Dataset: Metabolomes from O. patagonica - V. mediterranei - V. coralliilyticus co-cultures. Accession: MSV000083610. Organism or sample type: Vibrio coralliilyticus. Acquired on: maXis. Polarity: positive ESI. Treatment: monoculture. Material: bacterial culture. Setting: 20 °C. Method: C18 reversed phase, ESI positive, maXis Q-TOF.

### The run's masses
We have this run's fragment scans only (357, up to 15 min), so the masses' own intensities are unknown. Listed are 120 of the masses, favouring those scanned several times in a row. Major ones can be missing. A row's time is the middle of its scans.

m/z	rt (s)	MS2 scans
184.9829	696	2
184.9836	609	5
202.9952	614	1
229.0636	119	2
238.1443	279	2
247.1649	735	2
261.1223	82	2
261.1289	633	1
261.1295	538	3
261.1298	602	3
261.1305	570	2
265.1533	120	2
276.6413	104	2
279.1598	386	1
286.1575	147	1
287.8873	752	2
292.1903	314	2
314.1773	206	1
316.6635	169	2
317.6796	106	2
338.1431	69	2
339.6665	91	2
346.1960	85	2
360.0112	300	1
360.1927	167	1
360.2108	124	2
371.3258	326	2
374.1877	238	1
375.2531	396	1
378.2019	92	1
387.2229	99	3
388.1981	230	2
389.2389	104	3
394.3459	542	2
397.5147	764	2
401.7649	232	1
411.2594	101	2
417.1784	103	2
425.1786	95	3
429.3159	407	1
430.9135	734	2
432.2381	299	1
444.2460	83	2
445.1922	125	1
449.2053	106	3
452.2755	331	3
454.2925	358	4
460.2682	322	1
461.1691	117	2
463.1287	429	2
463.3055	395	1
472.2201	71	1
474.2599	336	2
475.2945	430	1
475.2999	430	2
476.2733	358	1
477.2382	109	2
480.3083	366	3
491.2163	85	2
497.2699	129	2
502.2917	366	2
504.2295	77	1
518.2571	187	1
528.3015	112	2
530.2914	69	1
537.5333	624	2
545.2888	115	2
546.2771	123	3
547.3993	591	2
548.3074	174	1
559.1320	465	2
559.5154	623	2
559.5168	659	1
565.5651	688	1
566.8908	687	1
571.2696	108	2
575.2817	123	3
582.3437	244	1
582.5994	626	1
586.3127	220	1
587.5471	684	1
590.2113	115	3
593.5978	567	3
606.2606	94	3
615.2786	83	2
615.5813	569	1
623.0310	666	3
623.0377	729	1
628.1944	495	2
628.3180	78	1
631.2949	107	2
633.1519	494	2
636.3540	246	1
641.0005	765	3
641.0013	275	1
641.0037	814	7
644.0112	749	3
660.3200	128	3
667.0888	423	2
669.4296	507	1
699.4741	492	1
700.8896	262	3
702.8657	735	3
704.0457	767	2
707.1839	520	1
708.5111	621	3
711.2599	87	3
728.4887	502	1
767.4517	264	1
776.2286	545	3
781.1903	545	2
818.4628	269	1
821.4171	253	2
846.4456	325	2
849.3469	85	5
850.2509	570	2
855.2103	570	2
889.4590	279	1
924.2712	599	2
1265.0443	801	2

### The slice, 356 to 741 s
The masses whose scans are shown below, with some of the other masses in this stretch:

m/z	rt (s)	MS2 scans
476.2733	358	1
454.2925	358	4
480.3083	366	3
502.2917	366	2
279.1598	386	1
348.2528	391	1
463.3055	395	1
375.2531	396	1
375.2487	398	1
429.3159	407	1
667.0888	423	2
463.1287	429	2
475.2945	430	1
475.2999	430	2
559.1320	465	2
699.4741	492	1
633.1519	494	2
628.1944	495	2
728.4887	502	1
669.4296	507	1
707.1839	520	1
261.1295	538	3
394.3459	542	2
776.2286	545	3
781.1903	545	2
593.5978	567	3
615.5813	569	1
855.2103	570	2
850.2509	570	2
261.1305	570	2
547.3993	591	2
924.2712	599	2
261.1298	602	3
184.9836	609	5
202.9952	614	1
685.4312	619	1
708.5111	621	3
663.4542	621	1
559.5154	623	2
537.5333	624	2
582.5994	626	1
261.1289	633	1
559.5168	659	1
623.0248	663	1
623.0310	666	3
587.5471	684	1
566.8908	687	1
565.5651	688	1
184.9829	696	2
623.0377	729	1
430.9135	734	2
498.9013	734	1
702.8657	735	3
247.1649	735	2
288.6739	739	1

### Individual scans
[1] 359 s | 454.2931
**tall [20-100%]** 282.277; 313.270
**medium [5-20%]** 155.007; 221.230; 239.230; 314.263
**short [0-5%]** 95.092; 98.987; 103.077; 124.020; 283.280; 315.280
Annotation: Composition C21H45NO7P+; not identified further.

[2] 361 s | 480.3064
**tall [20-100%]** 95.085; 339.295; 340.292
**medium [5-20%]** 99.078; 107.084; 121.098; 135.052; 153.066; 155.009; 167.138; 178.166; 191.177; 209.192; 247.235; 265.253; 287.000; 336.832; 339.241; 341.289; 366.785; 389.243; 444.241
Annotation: Composition C23H47NO7P+; not identified further.

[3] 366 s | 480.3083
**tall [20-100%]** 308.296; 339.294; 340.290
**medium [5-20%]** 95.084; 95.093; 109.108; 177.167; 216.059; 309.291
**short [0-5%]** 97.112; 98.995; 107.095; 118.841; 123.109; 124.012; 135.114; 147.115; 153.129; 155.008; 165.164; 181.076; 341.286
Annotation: Composition C23H47NO7P+; not identified further. Some main peaks are unassigned, so the spectrum may be mixed.

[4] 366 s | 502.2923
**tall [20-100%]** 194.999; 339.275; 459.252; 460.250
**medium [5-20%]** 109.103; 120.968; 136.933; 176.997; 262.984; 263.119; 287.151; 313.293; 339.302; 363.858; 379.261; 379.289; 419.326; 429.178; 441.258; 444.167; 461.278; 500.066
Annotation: Tentatively the lipid LPE 18:1 (C23H46NO7P, [M+Na]+).

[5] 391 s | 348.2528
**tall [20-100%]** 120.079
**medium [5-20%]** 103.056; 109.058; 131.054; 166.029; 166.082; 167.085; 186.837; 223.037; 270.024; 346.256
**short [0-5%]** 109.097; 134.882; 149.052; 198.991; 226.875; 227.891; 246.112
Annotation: Composition C21H34NO3+; not identified further. A better scan would help confirm this.
Assigned peaks:
167.085 = C13H11+

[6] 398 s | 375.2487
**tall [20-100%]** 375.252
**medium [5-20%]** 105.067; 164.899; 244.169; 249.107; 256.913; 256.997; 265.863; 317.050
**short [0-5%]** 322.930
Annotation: Best ion formula, uncertain: C21H36NaO4+. This ion alone may not settle the call.

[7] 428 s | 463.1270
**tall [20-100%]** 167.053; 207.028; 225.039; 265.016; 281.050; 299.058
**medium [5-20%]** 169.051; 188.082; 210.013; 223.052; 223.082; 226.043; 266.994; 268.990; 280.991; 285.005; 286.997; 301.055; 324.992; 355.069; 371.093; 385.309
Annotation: Formula: undetermined. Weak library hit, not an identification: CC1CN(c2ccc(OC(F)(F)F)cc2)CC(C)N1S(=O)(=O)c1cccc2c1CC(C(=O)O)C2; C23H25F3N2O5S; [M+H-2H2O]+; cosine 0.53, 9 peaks.

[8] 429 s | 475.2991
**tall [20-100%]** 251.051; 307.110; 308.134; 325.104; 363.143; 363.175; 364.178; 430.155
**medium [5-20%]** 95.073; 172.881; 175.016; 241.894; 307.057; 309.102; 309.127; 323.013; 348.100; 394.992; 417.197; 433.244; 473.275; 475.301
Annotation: Best ion formula, uncertain: C28H44O4P+.

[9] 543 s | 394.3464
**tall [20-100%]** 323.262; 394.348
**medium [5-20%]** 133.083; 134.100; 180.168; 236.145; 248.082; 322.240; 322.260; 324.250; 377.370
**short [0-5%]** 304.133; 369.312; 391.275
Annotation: Tentatively DODPA, CC(C)(C)CC(C)(C)c1ccc(Nc2ccc(C(C)(C)CC(C)(C)C)cc2)cc1 (C28H43N, [M+H]+).

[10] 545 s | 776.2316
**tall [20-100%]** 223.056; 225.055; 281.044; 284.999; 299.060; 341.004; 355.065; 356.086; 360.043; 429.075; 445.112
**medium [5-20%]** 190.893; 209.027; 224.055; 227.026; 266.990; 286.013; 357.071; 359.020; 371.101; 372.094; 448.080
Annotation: Reads as siloxane background ion. A better scan would help confirm this.

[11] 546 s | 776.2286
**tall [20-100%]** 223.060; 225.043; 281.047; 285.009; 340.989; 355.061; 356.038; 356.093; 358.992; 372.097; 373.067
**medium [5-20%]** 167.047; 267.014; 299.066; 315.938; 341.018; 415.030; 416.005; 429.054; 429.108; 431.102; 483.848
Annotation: Reads as siloxane background ion. A better scan would help confirm this.

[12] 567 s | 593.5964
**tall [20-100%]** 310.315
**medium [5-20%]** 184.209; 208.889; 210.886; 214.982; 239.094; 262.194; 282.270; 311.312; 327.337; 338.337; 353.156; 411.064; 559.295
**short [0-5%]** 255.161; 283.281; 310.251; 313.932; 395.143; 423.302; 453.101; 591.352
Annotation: Best ion formula, uncertain: C38H77N2O2+. Some main peaks are unassigned, so the spectrum may be mixed.

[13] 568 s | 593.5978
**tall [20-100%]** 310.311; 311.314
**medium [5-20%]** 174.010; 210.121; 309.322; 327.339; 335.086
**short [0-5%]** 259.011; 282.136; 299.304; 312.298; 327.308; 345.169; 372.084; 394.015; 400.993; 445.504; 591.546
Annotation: [M+H]+ of C38H76N2O2; a weak lead is CCCCCCCCCCCCCCCCCC(=O)NCCNC(=O)CCCCCCCCCCCCCCCCC or something close to it. A better scan would help confirm this.
Assigned peaks:
310.311 = C20H40NO+
327.339 = C20H43N2O+

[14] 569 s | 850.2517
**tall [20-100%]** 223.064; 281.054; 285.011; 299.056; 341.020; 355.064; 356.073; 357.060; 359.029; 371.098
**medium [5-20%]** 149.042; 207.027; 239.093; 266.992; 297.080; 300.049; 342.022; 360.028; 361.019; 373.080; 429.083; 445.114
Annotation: Reads as siloxane background ion. A better scan would help confirm this.

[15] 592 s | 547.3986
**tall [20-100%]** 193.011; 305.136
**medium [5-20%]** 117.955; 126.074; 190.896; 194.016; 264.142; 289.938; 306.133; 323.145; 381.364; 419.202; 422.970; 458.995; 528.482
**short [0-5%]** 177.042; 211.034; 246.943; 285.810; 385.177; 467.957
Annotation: C33H55O6+; most likely C33H54O6 as [M+H]+. No structure assigned. A better scan would help confirm this.
Assigned peaks:
305.136 = C17H21O5+
Ranked candidates for C33H54O6 [M+H]+:
Tris(2-ethylhexyl)trimellitate, CCCCC(CC)COC(=O)c1ccc(C(=O)OCC(CC)CCCC)c(C(=O)OCC(CC)CCCC)c1: 0.29
trioctyl benzene-1,2,4-tricarboxylate, CCCCCCCCOC(=O)c1ccc(C(=O)OCCCCCCCC)c(C(=O)OCCCCCCCC)c1: 0.20
something else: 0.51

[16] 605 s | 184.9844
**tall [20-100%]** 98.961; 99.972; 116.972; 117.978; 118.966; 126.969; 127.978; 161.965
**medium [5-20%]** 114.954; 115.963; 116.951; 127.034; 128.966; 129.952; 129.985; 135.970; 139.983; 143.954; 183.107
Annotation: Reads as inorganic or metal-containing ion.

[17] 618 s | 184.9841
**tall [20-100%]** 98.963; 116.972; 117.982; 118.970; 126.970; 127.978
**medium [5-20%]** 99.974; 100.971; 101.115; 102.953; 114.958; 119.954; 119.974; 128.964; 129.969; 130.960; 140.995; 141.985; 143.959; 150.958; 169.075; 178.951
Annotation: Reads as inorganic or metal-containing ion.

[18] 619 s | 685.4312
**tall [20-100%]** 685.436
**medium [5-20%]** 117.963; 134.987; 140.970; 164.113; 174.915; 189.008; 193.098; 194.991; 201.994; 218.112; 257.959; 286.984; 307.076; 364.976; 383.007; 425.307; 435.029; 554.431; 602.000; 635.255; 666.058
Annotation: Best ion formula, uncertain: C42H63NaO4P+. This ion alone may not settle the call.

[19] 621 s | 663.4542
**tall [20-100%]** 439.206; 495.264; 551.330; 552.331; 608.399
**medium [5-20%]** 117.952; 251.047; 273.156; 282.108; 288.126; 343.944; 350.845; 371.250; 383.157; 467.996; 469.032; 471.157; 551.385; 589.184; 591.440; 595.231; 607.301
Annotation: [M+H]+ of C42H63O4P; a weak lead is Tris(2,4-di-tert-butylphenyl)phosphate, CC(C)(C)c1ccc(OP(=O)(Oc2ccc(C(C)(C)C)cc2C(C)(C)C)Oc2ccc(C(C)(C)C)cc2C(C)(C)C)c(C(C)(C)C)c1 or something close to it. Class: Organic phosphoric acids and derivatives.
Assigned peaks:
439.206 = C26H32O4P+
495.264 = C30H40O4P+
551.330 = C34H48O4P+
Ranked candidates for C42H63O4P [M+H]+:
Tris(2,4-di-tert-butylphenyl)phosphate, CC(C)(C)c1ccc(OP(=O)(Oc2ccc(C(C)(C)C)cc2C(C)(C)C)Oc2ccc(C(C)(C)C)cc2C(C)(C)C)c(C(C)(C)C)c1: 0.43
tris(2,6-ditert-butylphenyl) phosphate, CC(C)(C)c1cccc(C(C)(C)C)c1OP(=O)(Oc1c(C(C)(C)C)cccc1C(C)(C)C)Oc1c(C(C)(C)C)cccc1C(C)(C)C: 0.09
tris(2,5-ditert-butylphenyl) phosphate, CC(C)(C)c1ccc(C(C)(C)C)c(OP(=O)(Oc2cc(C(C)(C)C)ccc2C(C)(C)C)Oc2cc(C(C)(C)C)ccc2C(C)(C)C)c1: 0.03
something else: 0.45

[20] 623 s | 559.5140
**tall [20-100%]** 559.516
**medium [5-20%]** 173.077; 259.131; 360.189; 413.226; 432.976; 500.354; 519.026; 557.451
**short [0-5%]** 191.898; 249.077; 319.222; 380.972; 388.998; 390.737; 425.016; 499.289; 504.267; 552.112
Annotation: Best ion formula, uncertain: C34H68N2NaO2+. This ion alone may not settle the call.

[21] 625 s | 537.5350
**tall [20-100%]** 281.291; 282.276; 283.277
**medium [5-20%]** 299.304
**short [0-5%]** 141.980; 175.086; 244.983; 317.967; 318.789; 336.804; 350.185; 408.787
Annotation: Composition C34H69N2O2+; not identified further. A better scan would help confirm this. Some main peaks are unassigned, so the spectrum may be mixed.

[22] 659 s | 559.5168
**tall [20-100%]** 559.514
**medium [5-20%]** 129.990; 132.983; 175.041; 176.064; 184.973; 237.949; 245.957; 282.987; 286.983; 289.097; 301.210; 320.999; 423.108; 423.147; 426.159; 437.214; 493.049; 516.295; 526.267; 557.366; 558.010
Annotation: Best ion formula, uncertain: C34H68N2NaO2+. This ion alone may not settle the call.

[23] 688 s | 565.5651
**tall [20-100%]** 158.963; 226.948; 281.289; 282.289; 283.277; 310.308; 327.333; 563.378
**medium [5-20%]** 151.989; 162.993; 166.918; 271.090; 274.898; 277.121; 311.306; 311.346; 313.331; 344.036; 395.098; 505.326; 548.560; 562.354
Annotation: Best ion formula, uncertain: C36H73N2O2+. A better scan would help confirm this. Some main peaks are unassigned, so the spectrum may be mixed.

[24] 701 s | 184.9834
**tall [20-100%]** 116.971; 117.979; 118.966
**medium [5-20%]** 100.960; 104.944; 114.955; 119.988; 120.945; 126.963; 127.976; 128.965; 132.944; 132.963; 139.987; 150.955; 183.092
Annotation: Reads as inorganic or metal-containing ion.

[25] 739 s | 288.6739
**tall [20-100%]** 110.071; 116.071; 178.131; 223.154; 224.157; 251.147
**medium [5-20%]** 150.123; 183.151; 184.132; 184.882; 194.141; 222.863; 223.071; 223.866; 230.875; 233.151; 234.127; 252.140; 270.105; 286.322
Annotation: Formula: undetermined. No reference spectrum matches.

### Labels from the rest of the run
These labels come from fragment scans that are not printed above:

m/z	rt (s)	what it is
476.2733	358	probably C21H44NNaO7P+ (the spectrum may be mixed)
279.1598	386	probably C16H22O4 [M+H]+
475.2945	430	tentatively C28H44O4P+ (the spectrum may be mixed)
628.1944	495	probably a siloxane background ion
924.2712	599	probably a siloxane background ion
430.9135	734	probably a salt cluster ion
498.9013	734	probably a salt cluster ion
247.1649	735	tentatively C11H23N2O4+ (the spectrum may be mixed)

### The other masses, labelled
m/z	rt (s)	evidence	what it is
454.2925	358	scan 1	probably C21H45NO7P+
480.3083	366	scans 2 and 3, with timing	probably [M+H]+ of the molecule that gives 502.2917 (tentatively LPE 18:1)
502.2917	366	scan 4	tentatively LPE 18:1, C23H46NO7P [M+Na]+
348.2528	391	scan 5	probably C21H34NO3+
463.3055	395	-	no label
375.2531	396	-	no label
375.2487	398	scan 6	tentatively C21H36NaO4+
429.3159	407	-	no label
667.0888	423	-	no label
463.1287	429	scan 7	no label
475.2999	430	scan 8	tentatively C28H44O4P+
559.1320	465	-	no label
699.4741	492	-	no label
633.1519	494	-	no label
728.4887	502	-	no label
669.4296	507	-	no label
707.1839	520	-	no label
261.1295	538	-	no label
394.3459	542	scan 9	tentatively DODPA, C28H43N [M+H]+, usually a lab contaminant
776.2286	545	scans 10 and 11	probably a siloxane background ion
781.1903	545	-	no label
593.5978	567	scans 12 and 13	tentatively CCCCCCCCCCCCCCCCCC(=O)NCCNC(=O)CCCCCCCCCCCCCCCCC or an isomer, C38H76N2O2 [M+H]+, usually a lab contaminant
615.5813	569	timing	probably [M+Na]+ of the molecule that gives 593.5978 (C38H76N2O2), usually a lab contaminant
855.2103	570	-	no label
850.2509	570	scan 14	probably a siloxane background ion
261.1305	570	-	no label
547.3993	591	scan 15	probably C33H54O6 [M+H]+
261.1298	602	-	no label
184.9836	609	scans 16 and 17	probably an inorganic or metal-containing ion
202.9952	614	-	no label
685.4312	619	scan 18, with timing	probably [M+Na]+ of the molecule that gives 663.4542 (tentatively Tris(2,4-di-tert-butylphenyl)phosphate or an isomer), usually a lab contaminant
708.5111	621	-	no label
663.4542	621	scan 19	tentatively Tris(2,4-di-tert-butylphenyl)phosphate or an isomer, C42H63O4P [M+H]+, usually a lab contaminant
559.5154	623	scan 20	tentatively C34H68N2NaO2+
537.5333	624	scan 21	probably C34H69N2O2+ (the spectrum may be mixed)
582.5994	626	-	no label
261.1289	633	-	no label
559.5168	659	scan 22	tentatively C34H68N2NaO2+
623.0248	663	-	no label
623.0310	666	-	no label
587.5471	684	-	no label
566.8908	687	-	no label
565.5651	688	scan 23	tentatively C36H73N2O2+ (the spectrum may be mixed)
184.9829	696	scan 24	probably an inorganic or metal-containing ion
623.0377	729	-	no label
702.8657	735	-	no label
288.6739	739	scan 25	no label

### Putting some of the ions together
- At 366 s, 2 masses probably come from one molecule, tentatively LPE 18:1 (C23H46NO7P): 502.2917 [M+Na]+ and 480.3083 [M+H]+.
- At 567 s, 2 masses probably come from one molecule, tentatively CCCCCCCCCCCCCCCCCC(=O)NCCNC(=O)CCCCCCCCCCCCCCCCC or an isomer (C38H76N2O2), usually a lab contaminant: 593.5978 [M+H]+ and 615.5813 [M+Na]+.
- At 621 s, 2 masses probably come from one molecule, tentatively Tris(2,4-di-tert-butylphenyl)phosphate or an isomer (C42H63O4P), usually a lab contaminant: 663.4542 [M+H]+ and 685.4312 [M+Na]+.